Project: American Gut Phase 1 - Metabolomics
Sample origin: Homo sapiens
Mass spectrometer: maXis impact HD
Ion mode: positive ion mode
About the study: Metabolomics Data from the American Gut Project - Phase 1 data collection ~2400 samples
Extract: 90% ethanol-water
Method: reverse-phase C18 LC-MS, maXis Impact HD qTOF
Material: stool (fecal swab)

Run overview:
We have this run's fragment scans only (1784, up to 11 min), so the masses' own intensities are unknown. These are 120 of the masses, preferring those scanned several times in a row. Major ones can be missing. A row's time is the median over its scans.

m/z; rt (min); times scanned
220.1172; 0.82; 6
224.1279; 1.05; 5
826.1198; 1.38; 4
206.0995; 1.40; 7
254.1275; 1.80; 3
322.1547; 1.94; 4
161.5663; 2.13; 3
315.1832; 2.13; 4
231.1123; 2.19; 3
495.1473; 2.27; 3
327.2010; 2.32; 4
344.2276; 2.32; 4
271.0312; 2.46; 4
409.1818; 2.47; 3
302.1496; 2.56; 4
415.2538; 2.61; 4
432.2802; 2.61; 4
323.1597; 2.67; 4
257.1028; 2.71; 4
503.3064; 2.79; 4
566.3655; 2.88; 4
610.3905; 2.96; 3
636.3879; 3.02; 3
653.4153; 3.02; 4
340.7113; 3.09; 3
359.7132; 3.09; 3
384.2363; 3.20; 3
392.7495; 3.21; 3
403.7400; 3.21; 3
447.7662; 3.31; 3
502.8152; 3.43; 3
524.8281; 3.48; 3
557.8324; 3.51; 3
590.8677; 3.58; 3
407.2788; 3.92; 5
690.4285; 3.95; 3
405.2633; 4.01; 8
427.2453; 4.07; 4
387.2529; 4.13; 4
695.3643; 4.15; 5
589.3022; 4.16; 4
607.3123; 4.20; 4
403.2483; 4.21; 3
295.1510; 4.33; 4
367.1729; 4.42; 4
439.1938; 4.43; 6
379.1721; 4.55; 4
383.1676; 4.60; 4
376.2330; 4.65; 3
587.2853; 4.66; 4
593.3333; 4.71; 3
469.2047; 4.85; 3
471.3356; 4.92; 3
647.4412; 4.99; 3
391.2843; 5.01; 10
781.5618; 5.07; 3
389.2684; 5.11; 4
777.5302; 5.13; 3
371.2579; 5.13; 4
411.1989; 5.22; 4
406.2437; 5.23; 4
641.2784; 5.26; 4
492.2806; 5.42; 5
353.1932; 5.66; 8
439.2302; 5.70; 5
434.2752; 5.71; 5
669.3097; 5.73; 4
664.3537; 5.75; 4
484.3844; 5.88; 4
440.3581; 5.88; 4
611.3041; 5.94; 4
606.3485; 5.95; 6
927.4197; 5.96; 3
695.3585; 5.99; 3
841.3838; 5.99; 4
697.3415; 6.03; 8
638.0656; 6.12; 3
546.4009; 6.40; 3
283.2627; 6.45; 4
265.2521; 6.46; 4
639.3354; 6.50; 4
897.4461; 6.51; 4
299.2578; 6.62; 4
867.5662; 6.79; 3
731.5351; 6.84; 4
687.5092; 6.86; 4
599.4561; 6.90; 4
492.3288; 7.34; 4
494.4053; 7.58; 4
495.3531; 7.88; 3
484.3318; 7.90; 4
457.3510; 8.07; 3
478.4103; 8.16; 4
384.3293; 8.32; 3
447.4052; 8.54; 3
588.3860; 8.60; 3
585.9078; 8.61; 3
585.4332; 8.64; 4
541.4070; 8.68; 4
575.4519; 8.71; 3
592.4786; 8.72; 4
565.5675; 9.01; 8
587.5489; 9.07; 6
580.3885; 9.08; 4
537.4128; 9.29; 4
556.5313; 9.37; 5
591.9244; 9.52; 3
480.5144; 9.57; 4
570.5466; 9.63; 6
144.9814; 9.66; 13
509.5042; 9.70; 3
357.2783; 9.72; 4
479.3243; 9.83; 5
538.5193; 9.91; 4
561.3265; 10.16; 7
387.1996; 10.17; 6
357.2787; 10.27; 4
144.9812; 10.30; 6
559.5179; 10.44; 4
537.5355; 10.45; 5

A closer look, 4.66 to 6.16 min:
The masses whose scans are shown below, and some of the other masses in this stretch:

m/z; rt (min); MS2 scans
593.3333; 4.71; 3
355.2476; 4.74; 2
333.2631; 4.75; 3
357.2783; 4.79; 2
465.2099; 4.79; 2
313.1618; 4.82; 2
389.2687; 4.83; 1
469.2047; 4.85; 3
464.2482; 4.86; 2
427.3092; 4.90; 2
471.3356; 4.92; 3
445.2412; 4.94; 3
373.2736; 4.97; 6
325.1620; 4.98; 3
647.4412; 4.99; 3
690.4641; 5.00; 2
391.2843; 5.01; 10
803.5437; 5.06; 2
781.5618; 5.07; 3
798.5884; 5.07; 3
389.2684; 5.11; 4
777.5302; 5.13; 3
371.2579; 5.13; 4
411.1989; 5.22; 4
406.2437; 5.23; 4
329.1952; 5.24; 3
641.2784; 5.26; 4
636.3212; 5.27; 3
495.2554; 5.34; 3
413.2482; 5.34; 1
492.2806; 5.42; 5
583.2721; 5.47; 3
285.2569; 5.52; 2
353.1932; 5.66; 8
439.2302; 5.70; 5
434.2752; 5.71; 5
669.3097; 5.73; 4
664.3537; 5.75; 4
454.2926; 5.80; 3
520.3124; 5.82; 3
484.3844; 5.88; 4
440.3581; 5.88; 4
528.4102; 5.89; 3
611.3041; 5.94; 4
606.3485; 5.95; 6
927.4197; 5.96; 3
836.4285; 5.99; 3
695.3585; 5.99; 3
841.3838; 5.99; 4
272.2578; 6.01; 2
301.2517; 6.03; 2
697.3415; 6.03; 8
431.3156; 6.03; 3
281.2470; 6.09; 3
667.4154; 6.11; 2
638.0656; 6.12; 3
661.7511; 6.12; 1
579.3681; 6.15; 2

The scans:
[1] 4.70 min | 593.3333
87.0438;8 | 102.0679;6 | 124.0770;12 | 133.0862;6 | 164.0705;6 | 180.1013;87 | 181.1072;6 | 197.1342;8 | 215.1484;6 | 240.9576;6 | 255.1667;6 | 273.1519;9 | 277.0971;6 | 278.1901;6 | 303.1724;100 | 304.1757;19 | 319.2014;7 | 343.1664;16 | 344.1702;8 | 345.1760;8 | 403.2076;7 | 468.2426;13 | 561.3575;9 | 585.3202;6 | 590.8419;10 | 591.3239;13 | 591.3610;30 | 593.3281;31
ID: Likely formula C33H44N4O6 ([M+H]+, ion C33H45N4O6+). Estimated probability 0.89. Likely class: Tetrapyrroles and derivatives.
Peak assignments: 87.0438 = C4H7O2+; 164.0705 = C9H10NO2+; 180.1013 = C10H14NO2+; 215.1484 = C9H19N4O2+; 277.0971 = C17H13N2O2+; 278.1901 = C20H24N+; 303.1724 = C22H23O+; 319.2014 = C18H27N2O3+; 343.1664 = C24H23O2+; 345.1760 = C14H25N4O6+; 593.3281 = precursor
Structure candidates for C33H44N4O6 [M+H]+, most likely first: Urobilinogen, CCC1=C(C)C(Cc2[nH]c(Cc3[nH]c(CC4NC(=O)C(C)=C4CC)c(C)c3CCC(=O)O)c(CCC(=O)O)c2C)NC1=O, p=0.47; CCC1=C(C)C(Cc2[nH]c(Cc3[nH]c(CC4NC(=O)C(CC)=C4C)c(C)c3CCC(=O)O)c(CCC(=O)O)c2C)NC1=O, p=0.05; CCC1=C(C)C(Cc2[nH]c(Cc3[nH]c(C=C4NC(=O)C(C)C4CC)c(C)c3CCC(=O)O)c(CCC(=O)O)c2C)NC1=O, p=0.04; C=CC1=C(O)NC(Cc2[nH]c(Cc3[nH]c(C=C4NC(=O)C(C)C4CC)c(C)c3CCC(=O)O)c(CCC(=O)O)c2C)C1C, p=0.03; CC=C1C(=O)NC(Cc2[nH]c(Cc3[nH]c(C=C4NC(=O)C(C)C4CC)c(C)c3CCC(=O)O)c(CCC(=O)O)c2C)C1C, p=0.03; something else, p=0.38

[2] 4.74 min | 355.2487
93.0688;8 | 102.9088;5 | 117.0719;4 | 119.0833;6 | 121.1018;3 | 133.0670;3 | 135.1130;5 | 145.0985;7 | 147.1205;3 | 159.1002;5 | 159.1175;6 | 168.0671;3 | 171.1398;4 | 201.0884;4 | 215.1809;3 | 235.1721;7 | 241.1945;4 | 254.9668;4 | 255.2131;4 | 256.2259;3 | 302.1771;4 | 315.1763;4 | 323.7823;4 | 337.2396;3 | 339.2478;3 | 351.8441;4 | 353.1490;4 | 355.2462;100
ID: Ion formula probably C20H35O5+.

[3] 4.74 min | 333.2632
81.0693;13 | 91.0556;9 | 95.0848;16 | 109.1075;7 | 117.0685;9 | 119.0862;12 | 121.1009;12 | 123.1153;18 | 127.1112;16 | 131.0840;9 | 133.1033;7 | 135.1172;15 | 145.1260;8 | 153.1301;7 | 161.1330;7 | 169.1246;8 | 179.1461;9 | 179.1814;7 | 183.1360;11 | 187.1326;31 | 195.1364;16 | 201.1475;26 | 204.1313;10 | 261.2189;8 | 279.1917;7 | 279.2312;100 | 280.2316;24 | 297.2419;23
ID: Likely formula C18H36O5 ([M+H]+, ion C18H37O5+). Estimated probability 0.83.
Peak assignments: 81.0693 = C6H9+; 95.0848 = C7H11+; 117.0685 = C9H9+; 121.1009 = C9H13+; 123.1153 = C9H15+; 127.1112 = C8H15O+; 131.0840 = C10H11+; 183.1360 = C11H19O2+; 187.1326 = C10H19O3+; 201.1475 = C11H21O3+; 261.2189 = C18H29O+; 279.2312 = C18H31O2+; 297.2419 = C18H33O3+
Structure candidates for C18H36O5 [M+H]+, most likely first: 9,10,12-trihydroxyoctadecanoic acid, CCCCCCC(O)CC(O)C(O)CCCCCCCC(=O)O, p=0.05; 9,10,13-trihydroxystearic acid, CCCCCC(O)CCC(O)C(O)CCCCCCCC(=O)O, p=0.04; Isophloionolic acid, O=C(O)CCCCCCCC(O)C(O)CCCCCCCCO, p=0.04; something else, p=0.87

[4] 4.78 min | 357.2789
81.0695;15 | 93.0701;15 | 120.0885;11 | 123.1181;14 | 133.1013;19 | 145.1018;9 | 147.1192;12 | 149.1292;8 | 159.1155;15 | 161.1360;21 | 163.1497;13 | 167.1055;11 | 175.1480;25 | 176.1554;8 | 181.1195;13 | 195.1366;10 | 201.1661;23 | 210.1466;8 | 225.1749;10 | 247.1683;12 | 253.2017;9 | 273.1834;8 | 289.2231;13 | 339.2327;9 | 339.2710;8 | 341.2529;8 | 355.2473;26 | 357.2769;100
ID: Ion formula probably C24H37O2+.

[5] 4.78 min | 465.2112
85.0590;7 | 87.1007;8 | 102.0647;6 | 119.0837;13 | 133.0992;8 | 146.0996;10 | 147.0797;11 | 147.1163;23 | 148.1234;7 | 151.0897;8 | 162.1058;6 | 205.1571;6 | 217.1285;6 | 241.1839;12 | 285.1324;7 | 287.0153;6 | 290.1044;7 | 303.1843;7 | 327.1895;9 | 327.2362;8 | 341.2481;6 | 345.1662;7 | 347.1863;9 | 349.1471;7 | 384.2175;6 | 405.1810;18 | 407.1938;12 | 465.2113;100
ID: Fragments with one fitting formula: 147.1163 C11H15+.

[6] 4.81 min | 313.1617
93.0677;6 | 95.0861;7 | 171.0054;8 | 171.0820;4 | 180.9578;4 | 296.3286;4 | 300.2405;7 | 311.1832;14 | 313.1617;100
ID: Ion formula probably C14H26NaO6+. Another ion of the same compound would help confirm this.

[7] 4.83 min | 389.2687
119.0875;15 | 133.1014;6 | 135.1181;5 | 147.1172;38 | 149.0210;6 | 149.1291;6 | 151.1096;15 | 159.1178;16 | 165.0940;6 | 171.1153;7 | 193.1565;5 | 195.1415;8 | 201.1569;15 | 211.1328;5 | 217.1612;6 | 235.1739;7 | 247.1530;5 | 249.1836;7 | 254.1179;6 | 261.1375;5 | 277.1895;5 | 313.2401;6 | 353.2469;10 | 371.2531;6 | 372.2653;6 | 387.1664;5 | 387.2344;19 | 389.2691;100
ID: Ion formula probably C24H37O4+.

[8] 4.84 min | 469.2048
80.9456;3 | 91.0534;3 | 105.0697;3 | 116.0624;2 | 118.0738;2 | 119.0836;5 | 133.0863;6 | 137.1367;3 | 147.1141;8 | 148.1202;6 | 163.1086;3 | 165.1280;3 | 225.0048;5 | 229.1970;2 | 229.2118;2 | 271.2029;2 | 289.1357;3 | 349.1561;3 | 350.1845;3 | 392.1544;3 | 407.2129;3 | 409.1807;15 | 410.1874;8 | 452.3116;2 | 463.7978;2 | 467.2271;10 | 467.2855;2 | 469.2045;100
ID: Ion formula probably C21H34NaO10+. This scan alone may not settle the call.

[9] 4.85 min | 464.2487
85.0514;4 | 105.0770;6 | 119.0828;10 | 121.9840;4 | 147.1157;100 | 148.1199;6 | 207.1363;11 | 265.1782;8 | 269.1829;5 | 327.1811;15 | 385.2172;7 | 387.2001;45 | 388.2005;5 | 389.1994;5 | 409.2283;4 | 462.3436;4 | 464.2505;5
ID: Likely formula C21H34O10 ([M+NH4]+, ion C21H38NO10+). This scan alone may not settle the call. Estimated probability 0.86.
Peak assignments: 147.1157 = C11H15+; 207.1363 = C13H19O2+; 265.1782 = C16H25O3+; 327.1811 = C20H25NO3+•; 387.2001 = C19H31O8+; 464.2505 = precursor

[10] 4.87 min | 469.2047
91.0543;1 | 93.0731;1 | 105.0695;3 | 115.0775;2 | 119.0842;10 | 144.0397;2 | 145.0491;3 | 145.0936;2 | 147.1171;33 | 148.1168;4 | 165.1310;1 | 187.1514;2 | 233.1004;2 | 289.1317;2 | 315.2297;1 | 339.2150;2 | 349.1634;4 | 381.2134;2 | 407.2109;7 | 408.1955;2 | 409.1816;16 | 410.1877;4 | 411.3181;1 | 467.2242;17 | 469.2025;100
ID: Appears at about the same time as scan 9, and the two masses fit one molecule, C21H34O10, as [M+NH4]+ there and [M+Na]+ here. So this ion is probably C21H34NaO10+.

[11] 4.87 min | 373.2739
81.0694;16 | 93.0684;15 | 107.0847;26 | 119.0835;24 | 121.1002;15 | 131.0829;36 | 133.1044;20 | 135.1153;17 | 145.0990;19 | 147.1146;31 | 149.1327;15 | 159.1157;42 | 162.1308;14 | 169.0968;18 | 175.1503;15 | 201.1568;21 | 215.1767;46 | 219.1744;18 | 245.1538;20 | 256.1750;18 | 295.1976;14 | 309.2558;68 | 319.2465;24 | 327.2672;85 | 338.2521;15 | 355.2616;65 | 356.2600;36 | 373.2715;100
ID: The ion is C24H37O3+.

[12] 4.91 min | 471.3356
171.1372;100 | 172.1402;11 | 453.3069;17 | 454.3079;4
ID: Formula candidates: C24H47N4O3S+, score 0.11.

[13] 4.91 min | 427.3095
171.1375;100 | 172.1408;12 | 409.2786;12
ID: Formula candidates: C22H43N4O2S+, score 0.21. Fragments with one fitting formula: 171.1375 C10H19O2+.

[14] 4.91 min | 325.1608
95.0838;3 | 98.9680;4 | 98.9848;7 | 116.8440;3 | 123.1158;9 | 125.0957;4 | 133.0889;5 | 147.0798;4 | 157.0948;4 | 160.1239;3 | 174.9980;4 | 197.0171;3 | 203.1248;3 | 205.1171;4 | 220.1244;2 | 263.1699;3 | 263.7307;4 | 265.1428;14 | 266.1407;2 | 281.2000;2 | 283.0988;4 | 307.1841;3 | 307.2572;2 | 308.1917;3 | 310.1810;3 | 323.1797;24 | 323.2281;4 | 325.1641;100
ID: Fragments with one fitting formula: 125.0957 C8H13O+, 123.1158 C9H15+.

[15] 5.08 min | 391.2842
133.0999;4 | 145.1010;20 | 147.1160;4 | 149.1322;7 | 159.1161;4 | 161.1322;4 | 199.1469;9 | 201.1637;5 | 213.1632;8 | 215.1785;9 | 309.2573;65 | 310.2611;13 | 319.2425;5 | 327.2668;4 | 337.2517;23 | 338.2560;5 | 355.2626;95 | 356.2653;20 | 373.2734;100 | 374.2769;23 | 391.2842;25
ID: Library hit: 12-Ketolithocholic acid; C24H38O4; [M+H]+; CC(CCC(=O)O)C1CCC2C3CCC4CC(O)CCC4(C)C3CC(=O)C12C.
Peak assignments: 145.1010 = C11H13+; 149.1322 = C11H17+; 161.1322 = C12H17+; 199.1469 = C15H19+; 201.1637 = C15H21+; 213.1632 = C16H21+; 215.1785 = C16H23+; 309.2573 = C23H33+; 327.2668 = C23H35O+; 337.2517 = C24H33O+; 355.2626 = C24H35O2+; 373.2734 = C24H37O3+; 391.2842 = precursor

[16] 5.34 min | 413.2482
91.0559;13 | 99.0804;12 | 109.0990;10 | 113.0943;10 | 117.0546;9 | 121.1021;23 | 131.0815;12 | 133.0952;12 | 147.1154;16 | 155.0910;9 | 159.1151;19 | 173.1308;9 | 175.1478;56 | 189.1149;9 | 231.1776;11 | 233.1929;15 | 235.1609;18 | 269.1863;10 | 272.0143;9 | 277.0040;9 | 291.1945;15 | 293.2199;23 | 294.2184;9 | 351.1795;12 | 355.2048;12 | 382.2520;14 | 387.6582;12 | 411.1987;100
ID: Fragments with one fitting formula: 173.1308 C13H17+, 159.1151 C12H15+, 147.1154 C11H15+, 117.0546 C5H9O3+, 99.0804 C6H11O+.

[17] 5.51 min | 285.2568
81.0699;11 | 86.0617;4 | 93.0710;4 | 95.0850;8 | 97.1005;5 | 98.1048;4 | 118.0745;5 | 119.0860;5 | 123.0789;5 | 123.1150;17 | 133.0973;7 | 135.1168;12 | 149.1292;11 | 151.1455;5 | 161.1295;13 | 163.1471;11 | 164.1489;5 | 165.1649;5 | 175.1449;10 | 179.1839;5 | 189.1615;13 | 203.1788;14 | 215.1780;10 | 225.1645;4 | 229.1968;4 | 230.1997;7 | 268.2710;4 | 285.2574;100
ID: Ion formula probably C21H33+.

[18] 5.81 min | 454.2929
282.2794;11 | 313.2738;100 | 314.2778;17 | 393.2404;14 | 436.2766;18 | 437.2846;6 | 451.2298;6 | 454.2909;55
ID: lysophosphatidylethanolamine; LPE 16:0; C21H44NO7P; [M+H]+.
Peak assignments: 313.2738 = C19H37O3+; 454.2909 = precursor

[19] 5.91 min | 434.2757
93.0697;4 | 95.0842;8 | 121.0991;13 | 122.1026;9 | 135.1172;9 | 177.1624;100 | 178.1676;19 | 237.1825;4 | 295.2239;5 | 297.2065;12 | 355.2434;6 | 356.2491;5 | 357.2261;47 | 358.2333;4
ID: Likely formula C21H36O8 ([M+NH4]+, ion C21H40NO8+). Estimated probability 0.96. Likely class: Carboxylic acids and derivatives.
Peak assignments: 93.0697 = C7H9+; 95.0842 = C7H11+; 177.1624 = C13H21+; 237.1825 = C15H25O2+; 295.2239 = C18H31O3+; 297.2065 = C20H27NO+•; 357.2261 = C19H33O6+
Structure candidates for C21H36O8 [M+NH4]+, most likely first: [7-acetyloxy-4,4-bis(3-acetyloxypropyl)heptyl] acetate, CC(=O)OCCCC(CCCOC(C)=O)(CCCOC(C)=O)CCCOC(C)=O, p=0.16; [(2S,3S,4R)-2,3,4-triacetyloxytridecyl] acetate, CCCCCCCCCC(OC(C)=O)C(OC(C)=O)C(COC(C)=O)OC(C)=O, p=0.11; something else, p=0.73

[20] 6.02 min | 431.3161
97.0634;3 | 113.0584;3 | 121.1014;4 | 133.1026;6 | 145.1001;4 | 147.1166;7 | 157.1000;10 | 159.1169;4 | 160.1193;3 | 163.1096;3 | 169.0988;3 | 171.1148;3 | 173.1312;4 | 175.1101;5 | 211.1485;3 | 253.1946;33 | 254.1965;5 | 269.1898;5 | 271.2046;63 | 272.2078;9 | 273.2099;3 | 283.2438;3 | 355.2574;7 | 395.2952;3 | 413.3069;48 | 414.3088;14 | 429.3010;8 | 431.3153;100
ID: Likely formula C27H42O4 ([M+H]+, ion C27H43O4+). Estimated probability 0.96. Likely class: Steroids and steroid derivatives.
Peak assignments: 97.0634 = C6H9O+; 113.0584 = C6H9O2+; 121.1014 = C9H13+; 145.1001 = C11H13+; 147.1166 = C11H15+; 157.1000 = C12H13+; 159.1169 = C12H15+; 173.1312 = C13H17+; 175.1101 = C12H15O+; 253.1946 = C19H25+; 269.1898 = C19H25O+; 271.2046 = C19H27O+; 431.3153 = precursor

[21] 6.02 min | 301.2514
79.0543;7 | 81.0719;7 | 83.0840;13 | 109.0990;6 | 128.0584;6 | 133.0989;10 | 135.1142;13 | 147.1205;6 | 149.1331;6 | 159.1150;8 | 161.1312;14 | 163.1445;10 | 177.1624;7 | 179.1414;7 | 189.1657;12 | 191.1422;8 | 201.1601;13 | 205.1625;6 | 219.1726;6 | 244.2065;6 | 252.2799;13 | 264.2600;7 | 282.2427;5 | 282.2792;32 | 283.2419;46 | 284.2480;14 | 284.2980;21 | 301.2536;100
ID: Fragments with one fitting formula: 161.1312 C12H17+, 79.0543 C6H7+.

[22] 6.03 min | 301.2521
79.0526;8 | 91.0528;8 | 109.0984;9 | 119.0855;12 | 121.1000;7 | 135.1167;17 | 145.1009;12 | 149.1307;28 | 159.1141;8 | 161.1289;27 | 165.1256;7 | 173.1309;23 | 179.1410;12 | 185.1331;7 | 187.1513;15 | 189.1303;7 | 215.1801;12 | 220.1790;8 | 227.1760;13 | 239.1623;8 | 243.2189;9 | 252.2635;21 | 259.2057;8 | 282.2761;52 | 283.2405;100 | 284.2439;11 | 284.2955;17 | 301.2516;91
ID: The ion is C21H33O+. Estimated probability 0.98.
Peak assignments: 91.0528 = C7H7+; 119.0855 = C9H11+; 121.1000 = C9H13+; 135.1167 = C10H15+; 145.1009 = C11H13+; 149.1307 = C11H17+; 165.1256 = C11H17O+; 173.1309 = C13H17+; 259.2057 = C18H27O+; 283.2405 = C21H31+; 301.2516 = precursor
Structure candidates, most likely first: CC1(C)C=CCC2(C)C3CCC4(C)C(=O)CCC4C3CCC12 as [M+H]+, p=0.10; 5alpha-Pregn-2-en-20-one, CC(=O)C1CCC2C3CCC4CC=CCC4(C)C3CCC12C as [M+H]+, p=0.09; C=CC1CCC2C3CC=C4CC(O)CCC4(C)C3CCC12C as [M+H]+, p=0.06; 3alpha-hydroxy-5alpha-pregnan-20-one, CC(=O)C1CCC2C3CCC4CC(O)CCC4(C)C3CCC12C as [M+H-H2O]+, p=0.03; something else, p=0.72

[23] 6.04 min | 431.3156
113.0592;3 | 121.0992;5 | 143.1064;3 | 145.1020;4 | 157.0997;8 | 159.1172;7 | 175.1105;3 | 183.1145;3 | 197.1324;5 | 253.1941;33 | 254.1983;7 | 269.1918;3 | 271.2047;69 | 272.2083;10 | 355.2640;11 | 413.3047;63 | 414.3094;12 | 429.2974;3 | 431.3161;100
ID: The ion is C27H43O4+. Estimated probability 1.00. Likely class: Steroids and steroid derivatives.
Peak assignments: 113.0592 = C6H9O2+; 143.1064 = C8H15O2+; 157.0997 = C12H13+; 175.1105 = C12H15O+; 197.1324 = C15H17+; 253.1941 = C19H25+; 271.2047 = C19H27O+; 413.3047 = C27H41O3+; 431.3161 = precursor

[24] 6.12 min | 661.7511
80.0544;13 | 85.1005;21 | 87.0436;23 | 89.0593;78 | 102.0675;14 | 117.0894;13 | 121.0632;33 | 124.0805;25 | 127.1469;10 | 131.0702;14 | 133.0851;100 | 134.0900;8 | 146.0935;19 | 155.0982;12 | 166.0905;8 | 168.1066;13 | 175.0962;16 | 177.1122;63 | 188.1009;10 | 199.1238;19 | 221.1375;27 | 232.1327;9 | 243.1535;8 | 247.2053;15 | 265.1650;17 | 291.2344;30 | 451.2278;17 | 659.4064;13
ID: Fragments with one fitting formula: 131.0702 C6H11O3+, 127.1469 C9H19+, 89.0593 C4H9O2+, 87.0436 C4H7O2+, 85.1005 C6H13+. Possible markers: 89.0593 (polyethylene glycol unit).

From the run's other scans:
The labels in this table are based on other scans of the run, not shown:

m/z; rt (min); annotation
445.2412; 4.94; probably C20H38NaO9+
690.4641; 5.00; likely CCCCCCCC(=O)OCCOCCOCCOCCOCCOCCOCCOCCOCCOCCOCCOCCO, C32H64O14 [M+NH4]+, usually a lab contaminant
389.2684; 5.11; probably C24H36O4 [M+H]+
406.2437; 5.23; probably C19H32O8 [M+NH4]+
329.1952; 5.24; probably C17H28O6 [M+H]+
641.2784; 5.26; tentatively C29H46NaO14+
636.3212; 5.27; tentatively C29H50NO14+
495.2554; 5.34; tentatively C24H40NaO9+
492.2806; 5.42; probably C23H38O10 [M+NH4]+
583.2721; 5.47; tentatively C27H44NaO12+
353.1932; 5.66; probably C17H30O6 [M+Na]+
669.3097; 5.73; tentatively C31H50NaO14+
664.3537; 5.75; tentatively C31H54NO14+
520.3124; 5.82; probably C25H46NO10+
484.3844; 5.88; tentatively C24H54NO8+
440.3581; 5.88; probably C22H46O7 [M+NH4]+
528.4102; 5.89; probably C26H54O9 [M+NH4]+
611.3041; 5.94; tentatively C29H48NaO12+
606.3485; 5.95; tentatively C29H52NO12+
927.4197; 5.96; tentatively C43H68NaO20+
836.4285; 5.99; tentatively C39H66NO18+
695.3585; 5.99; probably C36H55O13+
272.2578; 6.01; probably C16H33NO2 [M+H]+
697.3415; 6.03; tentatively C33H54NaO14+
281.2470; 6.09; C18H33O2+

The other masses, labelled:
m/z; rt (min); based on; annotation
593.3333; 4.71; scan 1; probably C33H44N4O6 [M+H]+
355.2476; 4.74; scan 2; tentatively C20H35O5+
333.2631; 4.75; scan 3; probably C18H36O5 [M+H]+
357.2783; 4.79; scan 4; tentatively C24H37O2+
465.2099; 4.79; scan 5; not assigned
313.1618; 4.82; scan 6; tentatively C14H26NaO6+
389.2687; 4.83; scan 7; tentatively C24H37O4+
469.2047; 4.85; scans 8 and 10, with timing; probably [M+Na]+ of the molecule that gives 464.2482 (C21H34O10)
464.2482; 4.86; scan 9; probably C21H34O10 [M+NH4]+
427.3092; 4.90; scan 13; not assigned
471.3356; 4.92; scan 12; not assigned
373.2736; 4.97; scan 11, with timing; probably [M+H-H2O]+ of the molecule that gives 391.2843 (putatively 12-Ketolithocholic acid)
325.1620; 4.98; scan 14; not assigned
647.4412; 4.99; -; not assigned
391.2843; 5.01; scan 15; putatively 12-Ketolithocholic acid, C24H38O4 [M+H]+
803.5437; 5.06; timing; probably [2M+Na]+ of the molecule that gives 391.2843 (putatively 12-Ketolithocholic acid)
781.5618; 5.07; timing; probably [2M+H]+ of the molecule that gives 391.2843 (putatively 12-Ketolithocholic acid)
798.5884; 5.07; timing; probably [2M+NH4]+ of the molecule that gives 391.2843 (putatively 12-Ketolithocholic acid)
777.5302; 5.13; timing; probably [2M+H]+ of the molecule that gives 389.2684 (C24H36O4)
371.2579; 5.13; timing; probably [M+H-H2O]+ of the molecule that gives 389.2684 (C24H36O4)
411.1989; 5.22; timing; probably [M+Na]+ of the molecule that gives 406.2437 (C19H32O8)
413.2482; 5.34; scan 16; not assigned
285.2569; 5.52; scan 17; tentatively C21H33+
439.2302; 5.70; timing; probably [M+Na]+ of the molecule that gives 434.2752 (C21H36O8)
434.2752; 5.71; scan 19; probably C21H36O8 [M+NH4]+
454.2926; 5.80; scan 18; LPE 16:0, C21H44NO7P [M+H]+
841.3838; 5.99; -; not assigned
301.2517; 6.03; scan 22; C21H33O+
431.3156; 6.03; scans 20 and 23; probably C27H42O4 [M+H]+
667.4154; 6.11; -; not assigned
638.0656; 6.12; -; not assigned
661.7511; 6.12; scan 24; not assigned
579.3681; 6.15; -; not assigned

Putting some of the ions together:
- At 4.86 min, 2 masses probably come from one molecule, C21H34O10: 464.2482 [M+NH4]+ and 469.2047 [M+Na]+.
- At 5.01 min, 5 masses probably come from one molecule, putatively 12-Ketolithocholic acid (C24H38O4): 391.2843 [M+H]+, 373.2736 [M+H-H2O]+, 781.5618 [2M+H]+, 803.5437 [2M+Na]+ and 798.5884 [2M+NH4]+.
- At 5.11 min, 3 masses probably come from one molecule, C24H36O4: 389.2684 [M+H]+, 371.2579 [M+H-H2O]+ and 777.5302 [2M+H]+.
- At 5.23 min, 2 masses probably come from one molecule, C19H32O8: 406.2437 [M+NH4]+ and 411.1989 [M+Na]+.
- At 5.71 min, 2 masses probably come from one molecule, C21H36O8: 434.2752 [M+NH4]+ and 439.2302 [M+Na]+.